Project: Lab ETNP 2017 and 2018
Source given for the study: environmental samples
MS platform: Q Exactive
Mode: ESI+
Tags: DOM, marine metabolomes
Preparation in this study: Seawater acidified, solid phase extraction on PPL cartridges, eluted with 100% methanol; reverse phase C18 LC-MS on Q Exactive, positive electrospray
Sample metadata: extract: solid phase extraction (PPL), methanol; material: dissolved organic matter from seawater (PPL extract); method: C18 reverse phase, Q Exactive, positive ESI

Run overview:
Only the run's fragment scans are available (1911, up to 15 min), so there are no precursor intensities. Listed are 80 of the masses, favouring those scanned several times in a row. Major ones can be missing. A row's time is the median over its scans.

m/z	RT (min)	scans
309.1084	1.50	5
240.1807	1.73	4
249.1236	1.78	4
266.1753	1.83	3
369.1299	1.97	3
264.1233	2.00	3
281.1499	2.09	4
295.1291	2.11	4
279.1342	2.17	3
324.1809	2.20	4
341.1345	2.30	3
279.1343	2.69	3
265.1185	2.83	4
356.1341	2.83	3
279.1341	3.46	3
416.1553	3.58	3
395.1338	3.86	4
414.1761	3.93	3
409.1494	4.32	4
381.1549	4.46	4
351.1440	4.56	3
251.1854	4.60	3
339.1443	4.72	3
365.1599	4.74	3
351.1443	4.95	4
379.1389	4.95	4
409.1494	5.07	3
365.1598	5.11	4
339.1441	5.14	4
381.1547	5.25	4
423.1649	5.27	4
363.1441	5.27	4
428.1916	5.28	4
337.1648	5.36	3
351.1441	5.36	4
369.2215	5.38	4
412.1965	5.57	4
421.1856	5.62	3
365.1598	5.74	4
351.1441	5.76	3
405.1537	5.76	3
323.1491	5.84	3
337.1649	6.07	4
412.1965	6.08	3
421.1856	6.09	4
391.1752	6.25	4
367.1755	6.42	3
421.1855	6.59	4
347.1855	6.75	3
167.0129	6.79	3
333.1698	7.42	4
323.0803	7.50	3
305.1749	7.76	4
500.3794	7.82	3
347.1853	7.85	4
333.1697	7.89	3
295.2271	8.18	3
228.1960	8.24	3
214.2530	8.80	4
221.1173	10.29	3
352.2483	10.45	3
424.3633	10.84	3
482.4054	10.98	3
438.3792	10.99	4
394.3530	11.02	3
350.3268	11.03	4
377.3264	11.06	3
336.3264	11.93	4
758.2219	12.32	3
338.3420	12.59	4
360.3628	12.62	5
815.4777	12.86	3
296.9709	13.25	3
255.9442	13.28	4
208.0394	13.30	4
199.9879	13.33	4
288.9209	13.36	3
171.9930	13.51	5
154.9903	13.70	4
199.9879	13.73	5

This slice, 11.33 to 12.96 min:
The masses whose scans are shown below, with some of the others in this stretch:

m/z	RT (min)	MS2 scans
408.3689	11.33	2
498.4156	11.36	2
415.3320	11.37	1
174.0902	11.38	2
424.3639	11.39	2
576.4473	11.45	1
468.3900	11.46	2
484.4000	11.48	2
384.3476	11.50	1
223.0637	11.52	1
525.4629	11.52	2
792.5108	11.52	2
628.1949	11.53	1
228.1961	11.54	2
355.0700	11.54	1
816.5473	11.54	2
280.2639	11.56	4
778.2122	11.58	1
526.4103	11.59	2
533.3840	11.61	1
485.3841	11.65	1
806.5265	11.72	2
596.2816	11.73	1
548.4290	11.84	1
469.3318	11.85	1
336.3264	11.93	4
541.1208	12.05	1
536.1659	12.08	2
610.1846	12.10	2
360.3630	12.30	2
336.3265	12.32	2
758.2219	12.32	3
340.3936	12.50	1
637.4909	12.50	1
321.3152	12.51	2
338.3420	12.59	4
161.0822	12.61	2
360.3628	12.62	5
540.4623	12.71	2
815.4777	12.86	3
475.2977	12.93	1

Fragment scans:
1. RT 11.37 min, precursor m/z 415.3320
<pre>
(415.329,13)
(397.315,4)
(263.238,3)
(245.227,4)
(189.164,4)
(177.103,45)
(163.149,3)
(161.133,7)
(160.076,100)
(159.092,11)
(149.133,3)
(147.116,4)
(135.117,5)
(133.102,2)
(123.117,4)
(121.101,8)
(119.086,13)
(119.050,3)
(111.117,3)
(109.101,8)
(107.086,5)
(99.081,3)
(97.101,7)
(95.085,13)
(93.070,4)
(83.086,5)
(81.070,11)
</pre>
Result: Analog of FA 18:1 amide of serotonin; mass difference -26.0157, -C2H2. Formula C26H42N2O2, [M+H]+. Reads as C2H2 fewer. The formula is firmer than the structure.
Peak formulas, by exact mass: 81.070 = C6H9+; 83.086 = C6H11+; 93.070 = C7H9+; 95.085 = C7H11+; 97.101 = C7H13+; 107.086 = C8H11+; 109.101 = C8H13+; 111.117 = C8H15+; 119.086 = C9H11+; 121.101 = C9H13+; 123.117 = C9H15+; 133.102 = C10H13+; 135.117 = C10H15+; 147.116 = C11H15+; 149.133 = C11H17+; 159.092 = C10H11N2+; 160.076 = C10H10NO+; 161.133 = C12H17+; 163.149 = C12H19+; 177.103 = C10H13N2O+; 415.329 = precursor

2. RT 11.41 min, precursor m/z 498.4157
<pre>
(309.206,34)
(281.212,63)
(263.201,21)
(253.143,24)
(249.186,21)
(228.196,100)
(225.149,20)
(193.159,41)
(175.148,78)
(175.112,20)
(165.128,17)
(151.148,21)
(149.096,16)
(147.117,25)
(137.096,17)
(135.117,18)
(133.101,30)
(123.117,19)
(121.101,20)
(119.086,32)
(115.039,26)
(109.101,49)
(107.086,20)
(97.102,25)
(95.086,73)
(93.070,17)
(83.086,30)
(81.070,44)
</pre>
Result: Ion formula probably C29H56NO5+. This scan alone may not settle the call. (p = 0.81).
Peak formulas, by exact mass: 81.070 = C6H9+; 83.086 = C6H11+; 93.070 = C7H9+; 95.086 = C7H11+; 97.102 = C7H13+; 107.086 = C8H11+; 109.101 = C8H13+; 115.039 = C5H7O3+; 119.086 = C9H11+; 121.101 = C9H13+; 123.117 = C9H15+; 133.101 = C10H13+; 135.117 = C10H15+; 137.096 = C9H13O+; 147.117 = C11H15+; 149.096 = C10H13O+; 151.148 = C11H19+; 165.128 = C11H17O+; 175.112 = C12H15O+; 175.148 = C13H19+; 193.159 = C13H21O+; 225.149 = C13H21O3+; 228.196 = C13H26NO2+; 253.143 = C14H21O4+; 263.201 = C17H27O2+; 281.212 = C17H29O3+

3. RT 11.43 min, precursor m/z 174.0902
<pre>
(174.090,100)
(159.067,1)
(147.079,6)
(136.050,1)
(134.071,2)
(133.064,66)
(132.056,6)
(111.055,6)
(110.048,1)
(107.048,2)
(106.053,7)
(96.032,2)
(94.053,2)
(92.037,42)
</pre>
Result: Fragments with one fitting formula: 132.056 C7H6N3+.

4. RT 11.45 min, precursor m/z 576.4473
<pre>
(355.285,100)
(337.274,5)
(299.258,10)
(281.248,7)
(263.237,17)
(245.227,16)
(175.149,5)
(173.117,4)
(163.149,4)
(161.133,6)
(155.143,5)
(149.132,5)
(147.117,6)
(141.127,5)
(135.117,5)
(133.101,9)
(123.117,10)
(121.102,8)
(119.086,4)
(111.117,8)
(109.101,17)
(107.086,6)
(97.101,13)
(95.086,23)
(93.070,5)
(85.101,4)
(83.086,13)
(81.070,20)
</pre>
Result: C31H62NO8+; most likely C31H58O8 as [M+NH4]+. No structure assigned. (p = 0.99).
Peak formulas, by exact mass: 81.070 = C6H9+; 83.086 = C6H11+; 85.101 = C6H13+; 93.070 = C7H9+; 95.086 = C7H11+; 97.101 = C7H13+; 107.086 = C8H11+; 109.101 = C8H13+; 111.117 = C8H15+; 119.086 = C9H11+; 121.102 = C9H13+; 123.117 = C9H15+; 133.101 = C10H13+; 135.117 = C10H15+; 141.127 = C9H17O+; 147.117 = C11H15+; 149.132 = C11H17+; 155.143 = C10H19O+; 161.133 = C12H17+; 163.149 = C12H19+; 173.117 = C9H17O3+; 175.149 = C13H19+; 245.227 = C18H29+; 263.237 = C18H31O+; 281.248 = C18H33O2+; 299.258 = C18H35O3+; 355.285 = C21H39O4+

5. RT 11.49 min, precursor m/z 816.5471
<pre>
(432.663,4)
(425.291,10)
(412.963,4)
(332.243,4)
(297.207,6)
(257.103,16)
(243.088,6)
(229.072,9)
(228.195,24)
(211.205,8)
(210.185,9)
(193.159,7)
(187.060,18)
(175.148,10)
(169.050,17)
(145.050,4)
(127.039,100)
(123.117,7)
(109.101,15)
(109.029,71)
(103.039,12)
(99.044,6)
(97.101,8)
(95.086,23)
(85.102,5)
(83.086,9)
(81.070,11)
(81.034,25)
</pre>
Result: Fragments with one fitting formula: 169.050 C8H9O4+, 127.039 C6H7O3+, 123.117 C9H15+, 109.101 C8H13+, 109.029 C6H5O2+, 103.039 C4H7O3+, 99.044 C5H7O2+, 97.101 C7H13+, 95.086 C7H11+, 85.102 C6H13+, 83.086 C6H11+, 81.070 C6H9+, 81.034 C5H5O+.

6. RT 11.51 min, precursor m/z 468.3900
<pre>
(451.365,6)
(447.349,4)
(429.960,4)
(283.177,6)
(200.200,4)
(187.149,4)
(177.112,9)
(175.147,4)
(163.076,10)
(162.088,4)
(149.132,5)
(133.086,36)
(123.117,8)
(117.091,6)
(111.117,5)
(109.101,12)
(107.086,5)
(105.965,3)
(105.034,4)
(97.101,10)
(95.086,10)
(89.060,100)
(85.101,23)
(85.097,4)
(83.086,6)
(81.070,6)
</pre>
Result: C24H54NO7+; most likely C24H50O7 as [M+NH4]+. No structure assigned. (p = 0.71).
Structure candidates for C24H50O7 [M+NH4]+, most likely first: Hexaethylene glycol monododecyl ether, CCCCCCCCCCCCOCCOCCOCCOCCOCCOCCO (52%); none of these (48%)
Peak formulas, by exact mass: 81.070 = C6H9+; 83.086 = C6H11+; 85.101 = C6H13+; 95.086 = C7H11+; 97.101 = C7H13+; 105.034 = C7H5O+; 107.086 = C8H11+; 109.101 = C8H13+; 111.117 = C8H15+; 117.091 = C6H13O2+; 123.117 = C9H15+; 149.132 = C11H17+; 163.076 = C10H11O2+; 451.365 = C24H51O7+ (NH3 lost)

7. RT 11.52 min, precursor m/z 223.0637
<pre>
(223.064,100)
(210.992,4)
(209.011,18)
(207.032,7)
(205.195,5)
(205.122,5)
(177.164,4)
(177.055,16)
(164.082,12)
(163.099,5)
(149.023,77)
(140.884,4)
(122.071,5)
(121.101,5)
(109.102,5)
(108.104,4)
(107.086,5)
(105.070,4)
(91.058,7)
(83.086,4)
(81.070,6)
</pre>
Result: Fragments with one fitting formula: 164.082 C8H10N3O+, 122.071 C6H8N3+, 107.086 C8H11+, 105.070 C8H9+, 83.086 C6H11+, 81.070 C6H9+.

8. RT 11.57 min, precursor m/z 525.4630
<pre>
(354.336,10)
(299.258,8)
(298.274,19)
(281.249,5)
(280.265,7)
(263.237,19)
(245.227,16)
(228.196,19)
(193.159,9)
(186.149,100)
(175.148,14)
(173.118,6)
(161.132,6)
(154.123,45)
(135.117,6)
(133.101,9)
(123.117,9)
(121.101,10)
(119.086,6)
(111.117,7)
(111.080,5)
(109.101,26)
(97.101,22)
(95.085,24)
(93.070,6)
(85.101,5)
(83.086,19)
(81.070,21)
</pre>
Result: Candidate ion formulas, none certain: C31H61N2O4+, score 0.87. The first would be C31H60N2O4 as [M+H]+. Assuming C31H61N2O4+: assigned product ions: 354.336 C22H44NO2+, 299.258 C18H35O3+, 298.274 C18H36NO2+, 281.249 C18H33O2+, 280.265 C18H34NO+, 263.237 C18H31O+, 245.227 C18H29+, 228.196 C13H26NO2+, 193.159 C13H21O+, 186.149 C10H20NO2+, 175.148 C13H19+, 173.118 C9H17O3+, 161.132 C12H17+, 154.123 C9H16NO+, 135.117 C10H15+, 133.101 C10H13+, 123.117 C9H15+, 121.101 C9H13+, 119.086 C9H11+, 111.117 C8H15+, 111.080 C7H11O+, 109.101 C8H13+, 97.101 C7H13+, 95.085 C7H11+, 93.070 C7H9+, 85.101 C6H13+, 83.086 C6H11+, 81.070 C6H9+.

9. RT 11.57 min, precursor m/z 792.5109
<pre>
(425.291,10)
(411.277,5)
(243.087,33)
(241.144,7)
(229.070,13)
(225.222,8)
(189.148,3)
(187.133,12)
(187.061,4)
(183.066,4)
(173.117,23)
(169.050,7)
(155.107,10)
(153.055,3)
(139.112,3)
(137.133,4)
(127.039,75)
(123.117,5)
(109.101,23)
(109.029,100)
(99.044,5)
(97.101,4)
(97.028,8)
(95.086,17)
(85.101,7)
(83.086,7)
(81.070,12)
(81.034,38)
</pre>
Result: C40H74NO14+; most likely C40H70O14 as [M+NH4]+. No structure assigned. (p = 0.93). Likely class: Saccharolipids.
Peak formulas, by exact mass: 81.034 = C5H5O+; 81.070 = C6H9+; 83.086 = C6H11+; 85.101 = C6H13+; 95.086 = C7H11+; 97.028 = C5H5O2+; 97.101 = C7H13+; 99.044 = C5H7O2+; 109.029 = C6H5O2+; 109.101 = C8H13+; 123.117 = C9H15+; 127.039 = C6H7O3+; 137.133 = C10H17+; 155.107 = C9H15O2+; 169.050 = C8H9O4+; 173.117 = C9H17O3+; 183.066 = C9H11O4+; 187.061 = C8H11O5+; 187.133 = C10H19O3+; 225.222 = C15H29O+; 229.070 = C10H13O6+; 241.144 = C13H21O4+; 243.087 = C11H15O6+; 425.291 = C24H41O6+

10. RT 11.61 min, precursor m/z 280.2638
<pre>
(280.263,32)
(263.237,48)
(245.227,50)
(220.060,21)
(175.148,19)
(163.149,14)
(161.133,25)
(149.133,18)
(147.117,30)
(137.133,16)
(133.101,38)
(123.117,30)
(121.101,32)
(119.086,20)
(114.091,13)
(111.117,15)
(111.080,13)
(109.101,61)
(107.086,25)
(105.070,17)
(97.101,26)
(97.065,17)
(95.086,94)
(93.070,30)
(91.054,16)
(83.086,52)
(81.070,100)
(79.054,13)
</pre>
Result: Probably FA 18:2 amide, C18H33NO, as [M+H]+. (p = 0.78).
Peak formulas, by exact mass: 79.054 = C6H7+; 81.070 = C6H9+; 83.086 = C6H11+; 91.054 = C7H7+; 93.070 = C7H9+; 95.086 = C7H11+; 97.065 = C6H9O+; 97.101 = C7H13+; 105.070 = C8H9+; 107.086 = C8H11+; 109.101 = C8H13+; 111.080 = C7H11O+; 111.117 = C8H15+; 114.091 = C6H12NO+; 119.086 = C9H11+; 121.101 = C9H13+; 123.117 = C9H15+; 133.101 = C10H13+; 137.133 = C10H17+; 147.117 = C11H15+; 149.133 = C11H17+; 163.149 = C12H19+; 245.227 = C18H29+ (H2O + NH3 lost); 263.237 = C18H31O+ (NH3 lost); 280.263 = precursor

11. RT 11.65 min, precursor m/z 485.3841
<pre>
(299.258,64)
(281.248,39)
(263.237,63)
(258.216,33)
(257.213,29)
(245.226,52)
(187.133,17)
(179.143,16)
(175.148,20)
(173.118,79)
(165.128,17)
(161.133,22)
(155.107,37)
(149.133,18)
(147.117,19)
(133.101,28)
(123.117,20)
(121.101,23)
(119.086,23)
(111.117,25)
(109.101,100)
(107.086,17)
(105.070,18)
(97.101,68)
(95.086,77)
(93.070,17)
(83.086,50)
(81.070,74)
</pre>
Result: Composition C28H53O6+; not identified further. This ion alone may not settle the call. (p = 0.93).
Peak formulas, by exact mass: 81.070 = C6H9+; 83.086 = C6H11+; 93.070 = C7H9+; 95.086 = C7H11+; 97.101 = C7H13+; 105.070 = C8H9+; 107.086 = C8H11+; 109.101 = C8H13+; 111.117 = C8H15+; 119.086 = C9H11+; 121.101 = C9H13+; 123.117 = C9H15+; 133.101 = C10H13+; 147.117 = C11H15+; 149.133 = C11H17+; 155.107 = C9H15O2+; 161.133 = C12H17+; 165.128 = C11H17O+; 173.118 = C9H17O3+; 175.148 = C13H19+; 179.143 = C12H19O+; 187.133 = C10H19O3+; 245.226 = C18H29+; 263.237 = C18H31O+; 281.248 = C18H33O2+; 299.258 = C18H35O3+

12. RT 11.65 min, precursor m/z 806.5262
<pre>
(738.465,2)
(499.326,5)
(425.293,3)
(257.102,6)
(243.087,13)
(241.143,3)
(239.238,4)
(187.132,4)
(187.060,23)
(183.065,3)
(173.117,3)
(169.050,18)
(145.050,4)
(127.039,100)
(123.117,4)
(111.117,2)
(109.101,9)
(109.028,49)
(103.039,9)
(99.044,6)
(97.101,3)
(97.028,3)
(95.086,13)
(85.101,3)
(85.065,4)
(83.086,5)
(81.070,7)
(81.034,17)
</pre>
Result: Ion formula probably C41H76NO14+. This ion alone may not settle the call. (p = 0.67).
Peak formulas, by exact mass: 81.034 = C5H5O+; 81.070 = C6H9+; 83.086 = C6H11+; 95.086 = C7H11+; 99.044 = C5H7O2+; 103.039 = C4H7O3+; 109.028 = C6H5O2+; 109.101 = C8H13+; 127.039 = C6H7O3+; 145.050 = C6H9O4+; 169.050 = C8H9O4+; 187.060 = C8H11O5+; 239.238 = C16H31O+; 243.087 = C11H15O6+; 257.102 = C12H17O6+; 499.326 = C27H47O8+

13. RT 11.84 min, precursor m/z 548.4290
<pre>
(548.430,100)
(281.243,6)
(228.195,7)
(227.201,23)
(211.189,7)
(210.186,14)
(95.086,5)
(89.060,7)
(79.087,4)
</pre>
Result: C31H59NNaO5+; most likely C31H59NO5 as [M+Na]+. No structure assigned. (p = 0.91). Likely class: Carboxylic acids and derivatives. This ion alone may not settle the call.
Peak formulas, by exact mass: 95.086 = C7H11+; 210.186 = C13H24NO+; 227.201 = C14H27O2+; 228.195 = C13H26NO2+; 548.430 = precursor

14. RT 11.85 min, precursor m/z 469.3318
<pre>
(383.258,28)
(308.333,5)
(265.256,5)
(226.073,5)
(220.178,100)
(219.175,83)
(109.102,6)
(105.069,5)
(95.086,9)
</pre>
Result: Ion formula probably C30H45O4+. (p = 0.77).
Peak formulas, by exact mass: 95.086 = C7H11+; 105.069 = C8H9+; 109.102 = C8H13+; 219.175 = C15H23O+; 383.258 = C25H35O3+ (C5H10O lost)

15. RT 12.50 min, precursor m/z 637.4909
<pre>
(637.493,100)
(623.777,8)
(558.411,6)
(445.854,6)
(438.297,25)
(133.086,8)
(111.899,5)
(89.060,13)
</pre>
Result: Fragments with one fitting formula: 133.086 C6H13O3+, 89.060 C4H9O2+.

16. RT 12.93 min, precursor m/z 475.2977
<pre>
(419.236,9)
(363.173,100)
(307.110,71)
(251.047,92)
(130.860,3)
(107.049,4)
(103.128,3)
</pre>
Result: C28H44O4P+; most likely C28H43O4P as [M+H]+. No structure assigned. (p = 0.99). Likely class: Organic phosphoric acids and derivatives.
Structure candidates for C28H43O4P [M+H]+, most likely first: bis(2,4-ditert-butylphenyl) hydrogen phosphate, CC(C)(C)c1ccc(OP(=O)(O)Oc2ccc(C(C)(C)C)cc2C(C)(C)C)c(C(C)(C)C)c1 (41%); none of these (59%)
Peak formulas, by exact mass: 251.047 = C12H12O4P+; 307.110 = C16H20O4P+; 363.173 = C20H28O4P+; 419.236 = C24H36O4P+ (C4H8 lost)

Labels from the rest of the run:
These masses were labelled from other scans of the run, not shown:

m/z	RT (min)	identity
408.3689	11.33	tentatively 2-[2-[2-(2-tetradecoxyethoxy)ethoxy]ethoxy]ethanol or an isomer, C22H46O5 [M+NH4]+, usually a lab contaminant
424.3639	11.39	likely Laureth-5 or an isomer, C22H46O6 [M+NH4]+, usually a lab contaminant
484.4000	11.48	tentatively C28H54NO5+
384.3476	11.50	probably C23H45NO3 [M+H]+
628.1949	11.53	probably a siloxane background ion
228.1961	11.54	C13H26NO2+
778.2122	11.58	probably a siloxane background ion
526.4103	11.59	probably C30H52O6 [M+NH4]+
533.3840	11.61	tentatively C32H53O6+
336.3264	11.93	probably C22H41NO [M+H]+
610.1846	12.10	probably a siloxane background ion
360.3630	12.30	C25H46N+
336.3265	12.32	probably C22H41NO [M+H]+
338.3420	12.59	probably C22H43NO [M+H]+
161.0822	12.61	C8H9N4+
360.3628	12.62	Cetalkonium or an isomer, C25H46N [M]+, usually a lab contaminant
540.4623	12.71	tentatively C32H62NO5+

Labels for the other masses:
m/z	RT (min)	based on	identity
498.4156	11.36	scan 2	tentatively C29H56NO5+
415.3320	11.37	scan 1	probably C26H42N2O2 [M+H]+
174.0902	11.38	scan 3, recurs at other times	unknown (perhaps background, or a peak's tail)
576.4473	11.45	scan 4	probably C31H58O8 [M+NH4]+
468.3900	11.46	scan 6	probably C24H50O7 [M+NH4]+, in a PEG-type series, so probably a contaminant
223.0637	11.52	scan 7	unknown
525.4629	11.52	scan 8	unknown
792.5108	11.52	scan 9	probably C40H70O14 [M+NH4]+
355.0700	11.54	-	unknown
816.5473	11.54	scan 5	unknown
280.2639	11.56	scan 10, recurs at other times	likely FA 18:2 amide, C18H33NO [M+H]+ (perhaps background, or a peak's tail)
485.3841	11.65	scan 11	probably C28H53O6+
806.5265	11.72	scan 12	tentatively C41H76NO14+
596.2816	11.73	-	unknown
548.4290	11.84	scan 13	probably C31H59NO5 [M+Na]+
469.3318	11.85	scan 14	tentatively C30H45O4+
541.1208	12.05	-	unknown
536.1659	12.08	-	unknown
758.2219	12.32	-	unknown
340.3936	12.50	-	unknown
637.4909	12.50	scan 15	unknown
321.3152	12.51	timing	probably [M+H-NH3]+ of the molecule that gives 338.3420 (C22H43NO)
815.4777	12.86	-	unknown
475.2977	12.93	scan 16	probably C28H43O4P [M+H]+

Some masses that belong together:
- At 12.59 min, 2 masses probably come from one molecule, C22H43NO: 338.3420 [M+H]+ and 321.3152 [M+H-NH3]+.